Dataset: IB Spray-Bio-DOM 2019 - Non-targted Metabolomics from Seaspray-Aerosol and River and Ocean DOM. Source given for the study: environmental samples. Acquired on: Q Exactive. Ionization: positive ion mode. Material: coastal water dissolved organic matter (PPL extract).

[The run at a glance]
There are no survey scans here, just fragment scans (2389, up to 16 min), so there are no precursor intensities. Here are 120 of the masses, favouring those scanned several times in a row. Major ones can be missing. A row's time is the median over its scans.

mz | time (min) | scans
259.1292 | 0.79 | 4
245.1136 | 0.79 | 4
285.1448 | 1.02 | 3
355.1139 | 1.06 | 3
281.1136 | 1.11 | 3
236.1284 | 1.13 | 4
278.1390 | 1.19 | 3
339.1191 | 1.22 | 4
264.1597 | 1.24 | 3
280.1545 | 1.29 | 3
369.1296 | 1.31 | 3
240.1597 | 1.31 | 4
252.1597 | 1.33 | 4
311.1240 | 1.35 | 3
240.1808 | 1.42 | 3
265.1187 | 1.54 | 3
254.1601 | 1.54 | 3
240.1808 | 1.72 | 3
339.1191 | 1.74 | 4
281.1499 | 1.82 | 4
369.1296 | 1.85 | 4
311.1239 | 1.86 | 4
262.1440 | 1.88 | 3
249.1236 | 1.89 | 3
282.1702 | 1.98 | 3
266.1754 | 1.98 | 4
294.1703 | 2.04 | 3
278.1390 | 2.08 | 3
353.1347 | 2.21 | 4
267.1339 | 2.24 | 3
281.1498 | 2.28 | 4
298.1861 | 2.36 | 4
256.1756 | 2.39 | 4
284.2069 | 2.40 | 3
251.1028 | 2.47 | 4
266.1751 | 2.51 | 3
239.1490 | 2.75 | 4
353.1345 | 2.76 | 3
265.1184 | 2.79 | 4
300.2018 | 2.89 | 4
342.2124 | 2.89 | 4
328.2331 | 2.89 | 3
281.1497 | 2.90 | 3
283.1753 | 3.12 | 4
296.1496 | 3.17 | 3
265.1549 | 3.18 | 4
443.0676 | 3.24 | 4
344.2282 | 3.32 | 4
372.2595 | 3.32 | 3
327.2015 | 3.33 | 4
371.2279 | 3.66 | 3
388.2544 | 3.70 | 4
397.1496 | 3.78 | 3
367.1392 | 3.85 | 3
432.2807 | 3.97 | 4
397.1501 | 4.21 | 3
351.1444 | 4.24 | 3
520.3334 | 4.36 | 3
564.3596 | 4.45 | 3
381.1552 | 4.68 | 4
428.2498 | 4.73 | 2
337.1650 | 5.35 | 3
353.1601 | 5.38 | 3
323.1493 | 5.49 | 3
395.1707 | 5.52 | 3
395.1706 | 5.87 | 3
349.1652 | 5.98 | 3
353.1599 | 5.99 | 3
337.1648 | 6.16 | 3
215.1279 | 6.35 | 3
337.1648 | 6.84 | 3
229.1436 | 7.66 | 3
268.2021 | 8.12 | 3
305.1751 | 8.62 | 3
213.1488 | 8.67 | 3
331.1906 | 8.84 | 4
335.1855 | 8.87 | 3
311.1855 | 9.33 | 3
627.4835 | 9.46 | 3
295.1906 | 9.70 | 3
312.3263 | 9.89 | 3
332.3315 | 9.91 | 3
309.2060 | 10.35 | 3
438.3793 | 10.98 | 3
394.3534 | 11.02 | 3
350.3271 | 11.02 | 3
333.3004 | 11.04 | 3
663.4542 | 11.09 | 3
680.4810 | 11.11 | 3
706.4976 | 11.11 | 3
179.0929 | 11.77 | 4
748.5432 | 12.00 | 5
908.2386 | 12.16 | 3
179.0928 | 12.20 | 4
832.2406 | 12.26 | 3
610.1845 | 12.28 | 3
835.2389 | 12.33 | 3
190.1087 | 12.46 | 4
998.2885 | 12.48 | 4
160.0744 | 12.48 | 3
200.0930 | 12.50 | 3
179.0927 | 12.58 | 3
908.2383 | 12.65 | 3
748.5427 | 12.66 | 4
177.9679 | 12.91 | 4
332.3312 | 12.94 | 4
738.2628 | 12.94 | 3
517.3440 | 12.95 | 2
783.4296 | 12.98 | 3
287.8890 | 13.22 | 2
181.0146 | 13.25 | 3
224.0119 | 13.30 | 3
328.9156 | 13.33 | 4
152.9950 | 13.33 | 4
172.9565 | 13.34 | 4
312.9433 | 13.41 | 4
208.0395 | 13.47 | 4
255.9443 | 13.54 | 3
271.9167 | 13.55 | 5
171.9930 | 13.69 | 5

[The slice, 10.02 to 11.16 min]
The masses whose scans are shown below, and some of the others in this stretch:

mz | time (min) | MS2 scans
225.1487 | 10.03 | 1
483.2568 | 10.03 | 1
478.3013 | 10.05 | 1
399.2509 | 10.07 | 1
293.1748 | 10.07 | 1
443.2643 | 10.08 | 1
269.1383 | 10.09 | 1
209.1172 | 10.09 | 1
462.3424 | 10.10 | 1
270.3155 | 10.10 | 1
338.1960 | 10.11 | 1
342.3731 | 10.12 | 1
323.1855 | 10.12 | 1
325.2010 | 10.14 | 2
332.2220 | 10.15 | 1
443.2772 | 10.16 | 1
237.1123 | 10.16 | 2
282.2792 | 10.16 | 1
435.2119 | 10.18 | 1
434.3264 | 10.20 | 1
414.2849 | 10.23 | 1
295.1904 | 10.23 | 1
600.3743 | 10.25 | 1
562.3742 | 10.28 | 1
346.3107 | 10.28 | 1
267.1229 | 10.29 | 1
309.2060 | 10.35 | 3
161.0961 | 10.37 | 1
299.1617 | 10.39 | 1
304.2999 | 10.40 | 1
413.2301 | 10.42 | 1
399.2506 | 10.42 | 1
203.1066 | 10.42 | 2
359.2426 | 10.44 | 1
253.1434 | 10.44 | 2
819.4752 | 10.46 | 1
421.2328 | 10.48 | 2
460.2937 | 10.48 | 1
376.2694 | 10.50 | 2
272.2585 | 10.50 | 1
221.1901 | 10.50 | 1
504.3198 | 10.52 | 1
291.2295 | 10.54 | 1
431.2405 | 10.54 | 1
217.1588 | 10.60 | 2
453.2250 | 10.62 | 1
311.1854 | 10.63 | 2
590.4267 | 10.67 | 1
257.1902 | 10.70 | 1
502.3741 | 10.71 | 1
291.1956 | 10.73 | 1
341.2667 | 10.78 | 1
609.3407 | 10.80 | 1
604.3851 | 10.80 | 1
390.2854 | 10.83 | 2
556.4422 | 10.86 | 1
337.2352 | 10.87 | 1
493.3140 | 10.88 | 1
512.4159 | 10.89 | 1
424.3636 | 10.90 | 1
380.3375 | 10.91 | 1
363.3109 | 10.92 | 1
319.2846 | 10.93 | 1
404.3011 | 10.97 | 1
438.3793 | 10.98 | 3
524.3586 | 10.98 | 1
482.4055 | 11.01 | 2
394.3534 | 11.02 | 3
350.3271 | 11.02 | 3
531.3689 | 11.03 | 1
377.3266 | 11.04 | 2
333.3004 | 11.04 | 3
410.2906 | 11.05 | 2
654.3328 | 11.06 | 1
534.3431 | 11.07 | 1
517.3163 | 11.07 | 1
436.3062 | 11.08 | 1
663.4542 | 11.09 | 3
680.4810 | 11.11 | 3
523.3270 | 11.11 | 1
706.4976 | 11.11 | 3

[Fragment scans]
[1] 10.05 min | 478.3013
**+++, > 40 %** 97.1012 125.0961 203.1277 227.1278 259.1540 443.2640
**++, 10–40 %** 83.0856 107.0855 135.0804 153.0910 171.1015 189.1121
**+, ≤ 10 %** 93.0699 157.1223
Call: Ion formula probably C23H44NO9+.
Assigned peaks: m/z 443.2640 C23H39O8+ (loss of H2O + NH3); m/z 259.1540 C13H23O5+; m/z 227.1278 C12H19O4+; m/z 203.1277 C10H19O4+; m/z 189.1121 C9H17O4+; m/z 171.1015 C9H15O3+; m/z 157.1223 C9H17O2+; m/z 153.0910 C9H13O2+; m/z 135.0804 C9H11O+; m/z 125.0961 C8H13O+; m/z 107.0855 C8H11+; m/z 97.1012 C7H13+; m/z 93.0699 C7H9+; m/z 83.0856 C6H11+

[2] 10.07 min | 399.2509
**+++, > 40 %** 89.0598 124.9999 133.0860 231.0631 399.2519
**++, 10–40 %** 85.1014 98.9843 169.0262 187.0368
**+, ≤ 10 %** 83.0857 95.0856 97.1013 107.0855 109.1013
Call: [M+H]+ of C18H39O7P; a weak lead is 2-[2-(2-dodecoxyethoxy)ethoxy]ethyl dihydrogen phosphate, CCCCCCCCCCCCOCCOCCOCCOP(=O)(O)O or something close to it.
Assigned peaks: m/z 399.2519 precursor; m/z 231.0631 C6H16O7P+ (loss of C12H24); m/z 187.0368 C4H12O6P+; m/z 169.0262 C4H10O5P+; m/z 133.0860 C6H13O3+; m/z 124.9999 C2H6O4P+; m/z 109.1013 C8H13+; m/z 107.0855 C8H11+; m/z 98.9843 H4O4P+; m/z 97.1013 C7H13+; m/z 95.0856 C7H11+; m/z 89.0598 C4H9O2+; m/z 85.1014 C6H13+; m/z 83.0857 C6H11+

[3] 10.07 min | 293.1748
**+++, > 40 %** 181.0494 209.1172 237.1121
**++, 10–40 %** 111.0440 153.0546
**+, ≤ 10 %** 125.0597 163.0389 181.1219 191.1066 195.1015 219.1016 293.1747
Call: Likely formula C17H24O4 ([M+H]+, ion C17H25O4+).
Assigned peaks: m/z 293.1747 precursor; m/z 237.1121 C13H17O4+ (loss of C4H8); m/z 219.1016 C13H15O3+ (loss of C4H10O); m/z 209.1172 C12H17O3+ (loss of C5H8O); m/z 195.1015 C11H15O3+ (loss of C6H10O); m/z 191.1066 C12H15O2+ (loss of C5H10O2); m/z 181.0494 C9H9O4+ (loss of C8H16); m/z 163.0389 C9H7O3+ (loss of C8H18O); m/z 153.0546 C8H9O3+ (loss of C9H16O); m/z 111.0440 C6H7O2+ (loss of C11H18O2)

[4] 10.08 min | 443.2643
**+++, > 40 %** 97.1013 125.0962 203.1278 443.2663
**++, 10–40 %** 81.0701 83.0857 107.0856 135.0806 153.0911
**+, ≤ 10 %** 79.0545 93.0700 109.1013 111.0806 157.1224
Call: Likely formula C23H38O8 ([M+H]+, ion C23H39O8+).
Assigned peaks: m/z 443.2663 precursor; m/z 203.1278 C10H19O4+; m/z 157.1224 C9H17O2+; m/z 153.0911 C9H13O2+; m/z 135.0806 C9H11O+; m/z 125.0962 C8H13O+; m/z 111.0806 C7H11O+; m/z 109.1013 C8H13+; m/z 107.0856 C8H11+; m/z 97.1013 C7H13+; m/z 93.0700 C7H9+; m/z 83.0857 C6H11+; m/z 81.0701 C6H9+; m/z 79.0545 C6H7+

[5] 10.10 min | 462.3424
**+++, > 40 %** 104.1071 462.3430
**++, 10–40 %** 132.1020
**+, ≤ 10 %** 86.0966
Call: [M+H]+ of C24H47NO7; a weak lead is LDGCC 14:0, CCCCCCCCCCCCCC(=O)OCC(O)COC(OCC[N+](C)(C)C)C(=O)[O-] or something close to it.
Assigned peaks: m/z 462.3430 precursor; m/z 132.1020 C6H14NO2+; m/z 104.1071 C5H14NO+; m/z 86.0966 C5H12N+

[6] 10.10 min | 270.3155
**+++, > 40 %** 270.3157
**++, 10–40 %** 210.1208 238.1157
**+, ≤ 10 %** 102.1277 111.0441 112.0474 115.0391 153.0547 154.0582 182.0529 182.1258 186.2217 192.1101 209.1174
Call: By mass alone: 102.1277 C6H16N+. No confident formula. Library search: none.

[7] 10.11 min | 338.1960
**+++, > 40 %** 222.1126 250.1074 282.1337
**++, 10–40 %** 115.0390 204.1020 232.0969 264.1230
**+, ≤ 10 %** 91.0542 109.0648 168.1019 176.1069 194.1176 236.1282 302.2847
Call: Likely formula C18H27NO5 ([M+H]+, ion C18H28NO5+).
Assigned peaks: m/z 282.1337 C14H20NO5+ (loss of C4H8); m/z 264.1230 C14H18NO4+ (loss of C4H10O); m/z 250.1074 C13H16NO4+ (loss of C5H12O); m/z 236.1282 C13H18NO3+ (loss of C5H10O2); m/z 222.1126 C12H16NO3+ (loss of C6H12O2); m/z 204.1020 C12H14NO2+ (loss of C6H14O3); m/z 194.1176 C11H16NO2+ (loss of C7H12O3); m/z 176.1069 C11H14NO+ (loss of C7H14O4); m/z 168.1019 C9H14NO2+ (loss of C9H14O3); m/z 115.0390 C5H7O3+; m/z 109.0648 C7H9O+; m/z 91.0542 C7H7+

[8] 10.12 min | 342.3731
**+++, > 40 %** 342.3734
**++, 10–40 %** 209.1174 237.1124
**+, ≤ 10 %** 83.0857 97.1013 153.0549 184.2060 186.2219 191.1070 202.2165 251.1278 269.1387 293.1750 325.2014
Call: Ion formula C22H48NO+; adduct and structure open. A better scan would help confirm this.

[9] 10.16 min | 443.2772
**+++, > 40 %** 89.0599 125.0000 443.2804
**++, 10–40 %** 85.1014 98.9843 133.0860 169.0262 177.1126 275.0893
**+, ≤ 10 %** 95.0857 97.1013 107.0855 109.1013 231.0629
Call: By mass alone: 133.0860 C6H13O3+, 109.1013 C8H13+, 107.0855 C8H11+, 97.1013 C7H13+, 95.0857 C7H11+, 89.0599 C4H9O2+, 85.1014 C6H13+. Tentative formulas, best first: C20H44O8P+ 0.15. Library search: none.

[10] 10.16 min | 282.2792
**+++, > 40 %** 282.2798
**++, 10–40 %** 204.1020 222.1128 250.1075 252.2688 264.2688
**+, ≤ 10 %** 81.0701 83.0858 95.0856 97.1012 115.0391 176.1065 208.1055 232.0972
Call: Ion formula C18H36NO+; adduct and structure open.

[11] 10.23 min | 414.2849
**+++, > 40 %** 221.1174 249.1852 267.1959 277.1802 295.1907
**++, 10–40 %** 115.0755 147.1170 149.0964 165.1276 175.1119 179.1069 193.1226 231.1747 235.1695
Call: Likely formula C22H36O6 ([M+NH4]+, ion C22H40NO6+).
Assigned peaks: m/z 295.1907 C17H27O4+ (loss of C5H13NO2); m/z 267.1959 C16H27O3+ (loss of C6H13NO3); m/z 249.1852 C16H25O2+ (loss of C6H15NO4); m/z 235.1695 C15H23O2+ (loss of C7H17NO4); m/z 221.1174 C13H17O3+; m/z 193.1226 C12H17O2+; m/z 179.1069 C11H15O2+; m/z 175.1119 C12H15O+; m/z 165.1276 C11H17O+; m/z 149.0964 C10H13O+; m/z 147.1170 C11H15+; m/z 115.0755 C6H11O2+

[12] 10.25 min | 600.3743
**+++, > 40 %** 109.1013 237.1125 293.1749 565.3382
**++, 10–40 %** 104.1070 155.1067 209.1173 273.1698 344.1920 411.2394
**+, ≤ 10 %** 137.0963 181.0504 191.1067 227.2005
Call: Ion formula probably C31H54NO10+.
Assigned peaks: m/z 565.3382 C31H49O9+ (loss of H2O + NH3); m/z 411.2394 C22H35O7+ (loss of C9H19NO3); m/z 344.1920 C13H30NO9+; m/z 293.1749 C17H25O4+; m/z 273.1698 C14H25O5+; m/z 237.1125 C13H17O4+; m/z 227.2005 C14H27O2+; m/z 209.1173 C12H17O3+; m/z 191.1067 C12H15O2+; m/z 181.0504 C9H9O4+; m/z 155.1067 C9H15O2+; m/z 137.0963 C9H13O+; m/z 109.1013 C8H13+

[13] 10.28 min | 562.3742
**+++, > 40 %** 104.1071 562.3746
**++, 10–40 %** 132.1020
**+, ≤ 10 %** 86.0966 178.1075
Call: [M+H]+ of C32H51NO7; a weak lead is LDGCC 22:6, CCC=CCC=CCC=CCC=CCC=CCC=CCCC(=O)OCC(O)COC(OCC[N+](C)(C)C)C(=O)[O-] or something close to it.
Assigned peaks: m/z 562.3746 precursor; m/z 178.1075 C7H16NO4+; m/z 132.1020 C6H14NO2+; m/z 104.1071 C5H14NO+; m/z 86.0966 C5H12N+

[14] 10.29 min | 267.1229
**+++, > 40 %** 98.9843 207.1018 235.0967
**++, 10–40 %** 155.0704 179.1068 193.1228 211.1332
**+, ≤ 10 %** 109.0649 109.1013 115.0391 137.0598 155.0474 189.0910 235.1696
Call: Likely formula C14H18O5 ([M+H]+, ion C14H19O5+).
Assigned peaks: m/z 235.0967 C13H15O4+ (loss of CH4O); m/z 211.1332 C12H19O3+ (loss of C2O2); m/z 207.1018 C12H15O3+ (loss of C2H4O2); m/z 193.1228 C12H17O2+ (loss of C2H2O3); m/z 189.0910 C12H13O2+ (loss of C2H6O3); m/z 179.1068 C11H15O2+ (loss of C3H4O3); m/z 155.0704 C8H11O3+ (loss of C6H8O2); m/z 137.0598 C8H9O2+ (loss of C6H10O3); m/z 115.0391 C5H7O3+ (loss of C9H12O2); m/z 109.1013 C8H13+ (loss of C6H6O5); m/z 109.0649 C7H9O+ (loss of C7H10O4)

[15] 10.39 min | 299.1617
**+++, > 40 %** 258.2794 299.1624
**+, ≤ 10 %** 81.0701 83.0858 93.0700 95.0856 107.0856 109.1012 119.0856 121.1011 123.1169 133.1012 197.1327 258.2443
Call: Ion formula C12H28O6P+; adduct and structure open. A better scan would help confirm this.

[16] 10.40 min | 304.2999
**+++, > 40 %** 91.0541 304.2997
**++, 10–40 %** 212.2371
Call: [M]+ of C21H38N: Benzododecinium, CCCCCCCCCCCC[N+](C)(C)Cc1ccccc1, or an isomer much like it. Likely class: Benzene and substituted derivatives.
Assigned peaks: m/z 304.2997 precursor; m/z 212.2371 C14H30N+ (loss of C7H8); m/z 91.0541 C7H7+

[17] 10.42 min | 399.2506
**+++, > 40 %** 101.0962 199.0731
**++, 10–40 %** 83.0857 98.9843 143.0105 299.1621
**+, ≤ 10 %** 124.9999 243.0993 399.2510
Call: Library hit: Tri(butoxyethyl)phosphate; C18H39O7P; [M+H]+; CCCCOCCOP(=O)(OCCOCCCC)OCCOCCCC.
Assigned peaks: m/z 399.2510 precursor; m/z 299.1621 C12H28O6P+ (loss of C6H12O); m/z 243.0993 C8H20O6P+ (loss of C10H20O); m/z 199.0731 C6H16O5P+; m/z 143.0105 C2H8O5P+; m/z 124.9999 C2H6O4P+; m/z 101.0962 C6H13O+; m/z 98.9843 H4O4P+; m/z 83.0857 C6H11+

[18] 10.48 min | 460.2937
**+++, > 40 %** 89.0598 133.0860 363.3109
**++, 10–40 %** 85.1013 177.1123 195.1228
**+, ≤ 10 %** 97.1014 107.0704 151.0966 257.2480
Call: Likely CCCCCCCCCCCCOCCOCCOCCOCCOS(=O)(=O)O or a close isomer (C20H42O8S, [M+NH4]+).
Assigned peaks: m/z 363.3109 C20H43O5+ (loss of H3NO3S); m/z 257.2480 C16H33O2+; m/z 195.1228 C8H19O5+; m/z 177.1123 C8H17O4+; m/z 151.0966 C6H15O4+; m/z 133.0860 C6H13O3+; m/z 107.0704 C4H11O3+; m/z 89.0598 C4H9O2+; m/z 85.1013 C6H13+

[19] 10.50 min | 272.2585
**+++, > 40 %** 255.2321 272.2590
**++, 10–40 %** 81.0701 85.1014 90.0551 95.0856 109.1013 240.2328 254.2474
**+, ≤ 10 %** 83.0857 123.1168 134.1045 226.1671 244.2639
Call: [M+H]+ of C16H33NO2; a weak lead is Myristoyl Ethanolamide, CCCCCCCCCCCCCC(=O)NCCO or something close to it. Likely class: Organonitrogen compounds.
Assigned peaks: m/z 272.2590 precursor; m/z 255.2321 C16H31O2+ (loss of NH3); m/z 254.2474 C16H32NO+ (loss of H2O); m/z 244.2639 C15H34NO+ (loss of CO); m/z 240.2328 C15H30NO+ (loss of CH4O); m/z 123.1168 C9H15+; m/z 109.1013 C8H13+; m/z 95.0856 C7H11+; m/z 90.0551 C3H8NO2+ (loss of C13H26); m/z 85.1014 C6H13+ (loss of C10H21NO2); m/z 83.0857 C6H11+ (loss of C10H23NO2); m/z 81.0701 C6H9+

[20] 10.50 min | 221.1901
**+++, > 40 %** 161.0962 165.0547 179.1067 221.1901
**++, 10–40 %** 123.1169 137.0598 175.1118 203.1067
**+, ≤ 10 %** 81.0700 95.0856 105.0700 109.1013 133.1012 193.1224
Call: Likely formula C15H24O ([M+H]+, ion C15H25O+). Some main peaks are unassigned, so the spectrum may be mixed.

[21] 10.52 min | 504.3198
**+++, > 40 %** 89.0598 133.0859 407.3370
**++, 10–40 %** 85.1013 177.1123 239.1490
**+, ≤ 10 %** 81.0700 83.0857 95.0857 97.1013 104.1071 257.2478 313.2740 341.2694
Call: Likely C12-alkyl-5-ethoxy-sulfate, CCCCCCCCCCCCOCCOCCOCCOCCOCCOS(=O)(=O)O or a close isomer (C22H46O9S, [M+NH4]+). Likely class: Organic sulfuric acids and derivatives.
Assigned peaks: m/z 407.3370 C22H47O6+ (loss of H3NO3S); m/z 341.2694 C20H37O4+; m/z 313.2740 C19H37O3+; m/z 257.2478 C16H33O2+; m/z 239.1490 C10H23O6+; m/z 177.1123 C8H17O4+; m/z 133.0859 C6H13O3+; m/z 97.1013 C7H13+; m/z 95.0857 C7H11+; m/z 89.0598 C4H9O2+; m/z 85.1013 C6H13+; m/z 83.0857 C6H11+; m/z 81.0700 C6H9+

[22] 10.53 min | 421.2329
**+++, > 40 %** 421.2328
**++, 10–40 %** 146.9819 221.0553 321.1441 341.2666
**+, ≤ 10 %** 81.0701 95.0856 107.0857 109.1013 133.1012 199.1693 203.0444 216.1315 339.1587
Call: Appears at about the same time as scan 17, and the two masses fit one molecule, C18H39O7P, as [M+H]+ there and [M+Na]+ here. Likely Tri(butoxyethyl)phosphate, CCCCOCCOP(=O)(OCCOCCCC)OCCOCCCC (C18H39O7P, [M+Na]+).
Assigned peaks: m/z 421.2328 precursor; m/z 341.2666 C18H38NaO4+ (loss of HPO3); m/z 321.1441 C12H27NaO6P+ (loss of C6H12O); m/z 221.0553 C6H15NaO5P+; m/z 203.0444 C6H13NaO4P+; m/z 199.1693 C12H23O2+; m/z 146.9819 C2H5NaO4P+; m/z 133.1012 C10H13+; m/z 109.1013 C8H13+; m/z 107.0857 C8H11+; m/z 95.0856 C7H11+; m/z 81.0701 C6H9+
Ranked candidates for C18H39O7P [M+Na]+: Tri(butoxyethyl)phosphate, CCCCOCCOP(=O)(OCCOCCCC)OCCOCCCC 0.77; tris(6-hydroxyhexyl) phosphate, O=P(OCCCCCCO)(OCCCCCCO)OCCCCCCO 0.06; tris[2-(2-methylpropoxy)ethyl] phosphate, CC(C)COCCOP(=O)(OCCOCC(C)C)OCCOCC(C)C 0.04; something else 0.13

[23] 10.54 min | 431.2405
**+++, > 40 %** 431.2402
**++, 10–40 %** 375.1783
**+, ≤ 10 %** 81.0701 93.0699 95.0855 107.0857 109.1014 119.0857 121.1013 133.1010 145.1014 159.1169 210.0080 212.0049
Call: Ion formula probably C23H36NaO6+.
Assigned peaks: m/z 431.2402 precursor; m/z 375.1783 C19H28NaO6+ (loss of C4H8); m/z 159.1169 C12H15+; m/z 145.1014 C11H13+; m/z 133.1010 C10H13+; m/z 121.1013 C9H13+; m/z 119.0857 C9H11+; m/z 109.1014 C8H13+; m/z 107.0857 C8H11+; m/z 95.0855 C7H11+; m/z 93.0699 C7H9+; m/z 81.0701 C6H9+

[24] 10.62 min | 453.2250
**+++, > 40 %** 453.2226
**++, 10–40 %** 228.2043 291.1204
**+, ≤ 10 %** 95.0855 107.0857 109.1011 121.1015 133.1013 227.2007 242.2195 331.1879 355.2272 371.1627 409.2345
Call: Ion formula probably C25H34NaO6+.
Assigned peaks: m/z 453.2226 precursor; m/z 409.2345 C24H34NaO4+ (loss of CO2); m/z 355.2272 C23H31O3+ (loss of C2H3NaO3); m/z 331.1879 C18H28NaO4+ (loss of C7H6O2); m/z 291.1204 C14H20NaO5+ (loss of C11H14O); m/z 227.2007 C14H27O2+; m/z 133.1013 C10H13+; m/z 121.1015 C9H13+; m/z 109.1011 C8H13+; m/z 107.0857 C8H11+; m/z 95.0855 C7H11+

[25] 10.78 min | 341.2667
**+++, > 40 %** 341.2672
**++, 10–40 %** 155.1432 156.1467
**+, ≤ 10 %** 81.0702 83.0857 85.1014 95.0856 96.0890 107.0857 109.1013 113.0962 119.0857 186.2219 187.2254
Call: By mass alone: 113.0962 C7H13O+, 109.1013 C8H13+, 95.0856 C7H11+, 85.1014 C6H13+, 81.0702 C6H9+. No confident formula. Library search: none.

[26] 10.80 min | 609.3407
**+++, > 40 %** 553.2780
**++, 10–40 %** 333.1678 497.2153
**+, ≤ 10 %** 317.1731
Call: Ion formula probably C34H50NaO8+.
Assigned peaks: m/z 553.2780 C30H42NaO8+ (loss of C4H8); m/z 497.2153 C26H34NaO8+ (loss of C8H16); m/z 333.1678 C17H26NaO5+

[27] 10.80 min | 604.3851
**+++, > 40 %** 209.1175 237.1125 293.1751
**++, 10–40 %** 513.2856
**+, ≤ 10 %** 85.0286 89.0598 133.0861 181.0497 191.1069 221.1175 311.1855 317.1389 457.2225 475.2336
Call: Likely formula C34H50O8 ([M+NH4]+, ion C34H54NO8+).
Assigned peaks: m/z 475.2336 C26H35O8+ (loss of C8H19N); m/z 317.1389 C18H21O5+; m/z 311.1855 C17H27O5+; m/z 293.1751 C17H25O4+; m/z 237.1125 C13H17O4+; m/z 221.1175 C13H17O3+; m/z 209.1175 C12H17O3+; m/z 191.1069 C12H15O2+; m/z 181.0497 C9H9O4+; m/z 85.0286 C4H5O2+

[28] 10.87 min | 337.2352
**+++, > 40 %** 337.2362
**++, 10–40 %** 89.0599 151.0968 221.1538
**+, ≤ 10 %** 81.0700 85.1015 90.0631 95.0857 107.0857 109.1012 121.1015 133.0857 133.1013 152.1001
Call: Ion formula probably C18H34NaO4+. This ion alone may not settle the call.
Assigned peaks: m/z 337.2362 precursor; m/z 151.0968 C6H15O4+ (loss of C12H19Na); m/z 133.1013 C10H13+; m/z 121.1015 C9H13+; m/z 109.1012 C8H13+; m/z 107.0857 C8H11+; m/z 95.0857 C7H11+; m/z 85.1015 C6H13+; m/z 81.0700 C6H9+

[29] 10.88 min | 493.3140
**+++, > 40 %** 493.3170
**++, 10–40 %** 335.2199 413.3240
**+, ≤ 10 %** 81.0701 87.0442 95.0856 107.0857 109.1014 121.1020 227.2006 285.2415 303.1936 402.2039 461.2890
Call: Ion formula probably C26H46NaO7+.
Assigned peaks: m/z 493.3170 precursor; m/z 461.2890 C25H42NaO6+ (loss of CH4O); m/z 335.2199 C18H32NaO4+ (loss of C8H14O3); m/z 303.1936 C17H28NaO3+ (loss of C9H18O4); m/z 227.2006 C14H27O2+; m/z 121.1020 C9H13+; m/z 109.1014 C8H13+; m/z 107.0857 C8H11+; m/z 95.0856 C7H11+; m/z 87.0442 C4H7O2+; m/z 81.0701 C6H9+

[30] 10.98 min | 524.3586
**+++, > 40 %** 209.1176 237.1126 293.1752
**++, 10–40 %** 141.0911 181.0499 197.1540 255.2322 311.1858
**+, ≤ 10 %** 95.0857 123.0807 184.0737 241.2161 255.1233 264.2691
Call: Likely formula C29H46O7 ([M+NH4]+, ion C29H50NO7+).
Assigned peaks: m/z 311.1858 C17H27O5+; m/z 293.1752 C17H25O4+; m/z 264.2691 C18H34N+; m/z 255.2322 C16H31O2+; m/z 255.1233 C13H19O5+; m/z 241.2161 C15H29O2+; m/z 237.1126 C13H17O4+; m/z 209.1176 C12H17O3+; m/z 197.1540 C12H21O2+; m/z 181.0499 C9H9O4+; m/z 141.0911 C8H13O2+; m/z 123.0807 C8H11O+; m/z 95.0857 C7H11+

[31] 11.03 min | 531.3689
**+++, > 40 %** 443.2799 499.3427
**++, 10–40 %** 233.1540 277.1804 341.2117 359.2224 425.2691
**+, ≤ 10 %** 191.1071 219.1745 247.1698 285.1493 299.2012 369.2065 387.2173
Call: Likely formula C32H50O6 ([M+H]+, ion C32H51O6+).
Assigned peaks: m/z 499.3427 C31H47O5+ (loss of CH4O); m/z 443.2799 C27H39O5+ (loss of C5H12O); m/z 387.2173 C23H31O5+ (loss of C9H20O); m/z 359.2224 C22H31O4+ (loss of C10H20O2); m/z 341.2117 C22H29O3+ (loss of C10H22O3); m/z 299.2012 C20H27O2+; m/z 285.1493 C18H21O3+; m/z 277.1804 C17H25O3+; m/z 247.1698 C16H23O2+; m/z 233.1540 C15H21O2+; m/z 219.1745 C15H23O+; m/z 191.1071 C12H15O2+

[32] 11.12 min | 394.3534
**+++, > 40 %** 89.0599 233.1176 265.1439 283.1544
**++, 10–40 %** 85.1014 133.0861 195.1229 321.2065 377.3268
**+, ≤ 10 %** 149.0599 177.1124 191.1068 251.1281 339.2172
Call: Likely formula C21H44O5 ([M+NH4]+, ion C21H48NO5+). Some main peaks are unassigned, so the spectrum may be mixed.

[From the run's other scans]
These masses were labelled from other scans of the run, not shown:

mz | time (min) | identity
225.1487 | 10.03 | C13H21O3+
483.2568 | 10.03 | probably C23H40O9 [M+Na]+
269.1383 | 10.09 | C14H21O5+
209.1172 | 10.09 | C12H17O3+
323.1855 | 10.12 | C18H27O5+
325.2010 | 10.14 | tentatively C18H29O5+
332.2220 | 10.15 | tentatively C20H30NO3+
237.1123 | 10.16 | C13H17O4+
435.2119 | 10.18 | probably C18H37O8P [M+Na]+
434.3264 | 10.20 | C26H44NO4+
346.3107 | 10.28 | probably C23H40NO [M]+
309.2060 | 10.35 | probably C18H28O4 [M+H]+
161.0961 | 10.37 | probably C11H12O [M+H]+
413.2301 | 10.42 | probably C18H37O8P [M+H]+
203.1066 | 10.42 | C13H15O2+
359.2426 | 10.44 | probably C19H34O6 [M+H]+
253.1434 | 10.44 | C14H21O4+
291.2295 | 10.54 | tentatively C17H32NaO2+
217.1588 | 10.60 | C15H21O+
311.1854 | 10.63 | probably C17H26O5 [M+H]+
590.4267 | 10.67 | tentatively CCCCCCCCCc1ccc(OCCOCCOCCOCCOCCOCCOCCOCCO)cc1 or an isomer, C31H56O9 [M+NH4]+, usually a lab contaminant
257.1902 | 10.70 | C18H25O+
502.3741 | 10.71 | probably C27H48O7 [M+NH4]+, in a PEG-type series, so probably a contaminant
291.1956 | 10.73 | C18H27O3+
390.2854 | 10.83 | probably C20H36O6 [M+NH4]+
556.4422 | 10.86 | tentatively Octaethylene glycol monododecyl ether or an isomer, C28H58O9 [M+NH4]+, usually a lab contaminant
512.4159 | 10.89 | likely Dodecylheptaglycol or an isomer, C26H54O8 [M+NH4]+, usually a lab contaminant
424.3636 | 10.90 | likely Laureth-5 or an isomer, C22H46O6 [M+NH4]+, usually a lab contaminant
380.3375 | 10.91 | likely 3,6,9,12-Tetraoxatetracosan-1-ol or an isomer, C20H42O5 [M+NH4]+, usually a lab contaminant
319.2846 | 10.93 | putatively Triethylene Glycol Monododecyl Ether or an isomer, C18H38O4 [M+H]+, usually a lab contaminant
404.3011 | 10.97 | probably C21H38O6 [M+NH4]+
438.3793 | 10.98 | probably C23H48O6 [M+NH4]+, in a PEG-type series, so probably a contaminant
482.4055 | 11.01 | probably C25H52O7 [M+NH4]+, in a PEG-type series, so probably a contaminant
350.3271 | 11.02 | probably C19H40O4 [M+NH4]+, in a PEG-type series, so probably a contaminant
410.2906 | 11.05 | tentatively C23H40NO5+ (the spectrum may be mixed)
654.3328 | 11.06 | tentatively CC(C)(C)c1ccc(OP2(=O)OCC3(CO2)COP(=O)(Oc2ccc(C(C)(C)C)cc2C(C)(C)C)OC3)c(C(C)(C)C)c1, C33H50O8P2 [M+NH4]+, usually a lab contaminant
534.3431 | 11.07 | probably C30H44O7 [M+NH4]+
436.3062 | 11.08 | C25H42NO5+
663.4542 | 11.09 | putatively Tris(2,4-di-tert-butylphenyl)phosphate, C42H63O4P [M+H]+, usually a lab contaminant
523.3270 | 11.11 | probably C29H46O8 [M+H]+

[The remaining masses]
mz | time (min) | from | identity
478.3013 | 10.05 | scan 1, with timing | probably [M+NH4]+ of the molecule that gives 483.2568 (C23H40O9)
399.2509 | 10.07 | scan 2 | tentatively 2-[2-(2-dodecoxyethoxy)ethoxy]ethyl dihydrogen phosphate or an isomer, C18H39O7P [M+H]+, usually a lab contaminant
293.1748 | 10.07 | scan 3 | probably C17H24O4 [M+H]+
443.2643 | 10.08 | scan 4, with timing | probably [M+H-H2O]+ of the molecule that gives 483.2568 (C23H40O9)
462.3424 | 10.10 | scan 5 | tentatively LDGCC 14:0 or an isomer, C24H47NO7 [M+H]+
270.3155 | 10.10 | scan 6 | unknown
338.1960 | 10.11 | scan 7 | probably C18H27NO5 [M+H]+
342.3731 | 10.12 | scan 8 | probably C22H48NO+
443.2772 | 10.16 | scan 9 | unknown
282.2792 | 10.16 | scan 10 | probably C18H36NO+
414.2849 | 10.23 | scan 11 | probably C22H36O6 [M+NH4]+
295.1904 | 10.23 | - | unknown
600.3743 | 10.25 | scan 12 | tentatively C31H54NO10+
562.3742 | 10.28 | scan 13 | tentatively LDGCC 22:6 or an isomer, C32H51NO7 [M+H]+
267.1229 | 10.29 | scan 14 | probably C14H18O5 [M+H]+
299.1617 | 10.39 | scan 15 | probably C12H28O6P+
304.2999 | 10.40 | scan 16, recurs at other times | Benzododecinium or an isomer, C21H38N [M]+, usually a lab contaminant (perhaps background, or a peak's tail)
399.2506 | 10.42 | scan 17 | putatively Tri(butoxyethyl)phosphate, C18H39O7P [M+H]+, usually a lab contaminant
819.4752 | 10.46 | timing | probably [2M+Na]+ of the molecule that gives 399.2506 (putatively Tri(butoxyethyl)phosphate), usually a lab contaminant
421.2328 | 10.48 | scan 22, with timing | probably [M+Na]+ of the molecule that gives 399.2506 (putatively Tri(butoxyethyl)phosphate), usually a lab contaminant
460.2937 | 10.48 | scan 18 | likely CCCCCCCCCCCCOCCOCCOCCOCCOS(=O)(=O)O or an isomer, C20H42O8S [M+NH4]+, usually a lab contaminant
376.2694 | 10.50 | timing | probably [M+NH4]+ of the molecule that gives 359.2426 (C19H34O6)
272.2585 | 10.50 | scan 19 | tentatively Myristoyl Ethanolamide or an isomer, C16H33NO2 [M+H]+
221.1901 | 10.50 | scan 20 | probably C15H24O [M+H]+ (the spectrum may be mixed)
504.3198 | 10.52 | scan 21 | likely C12-alkyl-5-ethoxy-sulfate or an isomer, C22H46O9S [M+NH4]+, usually a lab contaminant
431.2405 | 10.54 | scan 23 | tentatively C23H36NaO6+
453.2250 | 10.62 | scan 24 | tentatively C25H34NaO6+
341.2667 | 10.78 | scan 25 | unknown
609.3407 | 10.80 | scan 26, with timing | probably [M+Na]+ of the molecule that gives 604.3851 (C34H50O8)
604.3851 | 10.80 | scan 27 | probably C34H50O8 [M+NH4]+
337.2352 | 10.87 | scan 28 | tentatively C18H34NaO4+
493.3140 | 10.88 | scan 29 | tentatively C26H46NaO7+
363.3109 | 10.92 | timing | probably [M+H]+ of the molecule that gives 380.3375 (likely 3,6,9,12-Tetraoxatetracosan-1-ol or an isomer), usually a lab contaminant
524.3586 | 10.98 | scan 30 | probably C29H46O7 [M+NH4]+
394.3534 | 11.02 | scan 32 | probably C21H44O5 [M+NH4]+ (the spectrum may be mixed), in a PEG-type series, so probably a contaminant
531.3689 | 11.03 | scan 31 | probably C32H50O6 [M+H]+
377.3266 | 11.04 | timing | probably [M+H]+ of the molecule that gives 394.3534 (C21H44O5), in a PEG-type series, so probably a contaminant
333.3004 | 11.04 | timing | probably [M+H]+ of the molecule that gives 350.3271 (C19H40O4), in a PEG-type series, so probably a contaminant
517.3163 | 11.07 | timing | probably [M+H]+ of the molecule that gives 534.3431 (C30H44O7)
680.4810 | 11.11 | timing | probably [M+NH4]+ of the molecule that gives 663.4542 (putatively Tris(2,4-di-tert-butylphenyl)phosphate), usually a lab contaminant
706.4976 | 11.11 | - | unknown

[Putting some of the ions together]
- At 10.03 min, 3 masses probably come from one molecule, C23H40O9: 483.2568 [M+Na]+, 478.3013 [M+NH4]+ and 443.2643 [M+H-H2O]+.
- At 10.42 min, 3 masses probably come from one molecule, putatively Tri(butoxyethyl)phosphate (C18H39O7P), usually a lab contaminant: 399.2506 [M+H]+, 421.2328 [M+Na]+ and 819.4752 [2M+Na]+.
- At 10.44 min, 2 masses probably come from one molecule, C19H34O6: 359.2426 [M+H]+ and 376.2694 [M+NH4]+.
- At 10.80 min, 2 masses probably come from one molecule, C34H50O8: 604.3851 [M+NH4]+ and 609.3407 [M+Na]+.
- At 10.91 min, 2 masses probably come from one molecule, likely 3,6,9,12-Tetraoxatetracosan-1-ol or an isomer (C20H42O5), usually a lab contaminant: 380.3375 [M+NH4]+ and 363.3109 [M+H]+.
- At 11.02 min, 2 masses probably come from one molecule, C21H44O5, in a PEG-type series, so probably a contaminant: 394.3534 [M+NH4]+ and 377.3266 [M+H]+.
- At 11.02 min, 2 masses probably come from one molecule, C19H40O4, in a PEG-type series, so probably a contaminant: 350.3271 [M+NH4]+ and 333.3004 [M+H]+.
- At 11.07 min, 2 masses probably come from one molecule, C30H44O7: 534.3431 [M+NH4]+ and 517.3163 [M+H]+.
- At 11.09 min, 2 masses probably come from one molecule, putatively Tris(2,4-di-tert-butylphenyl)phosphate (C42H63O4P), usually a lab contaminant: 663.4542 [M+H]+ and 680.4810 [M+NH4]+.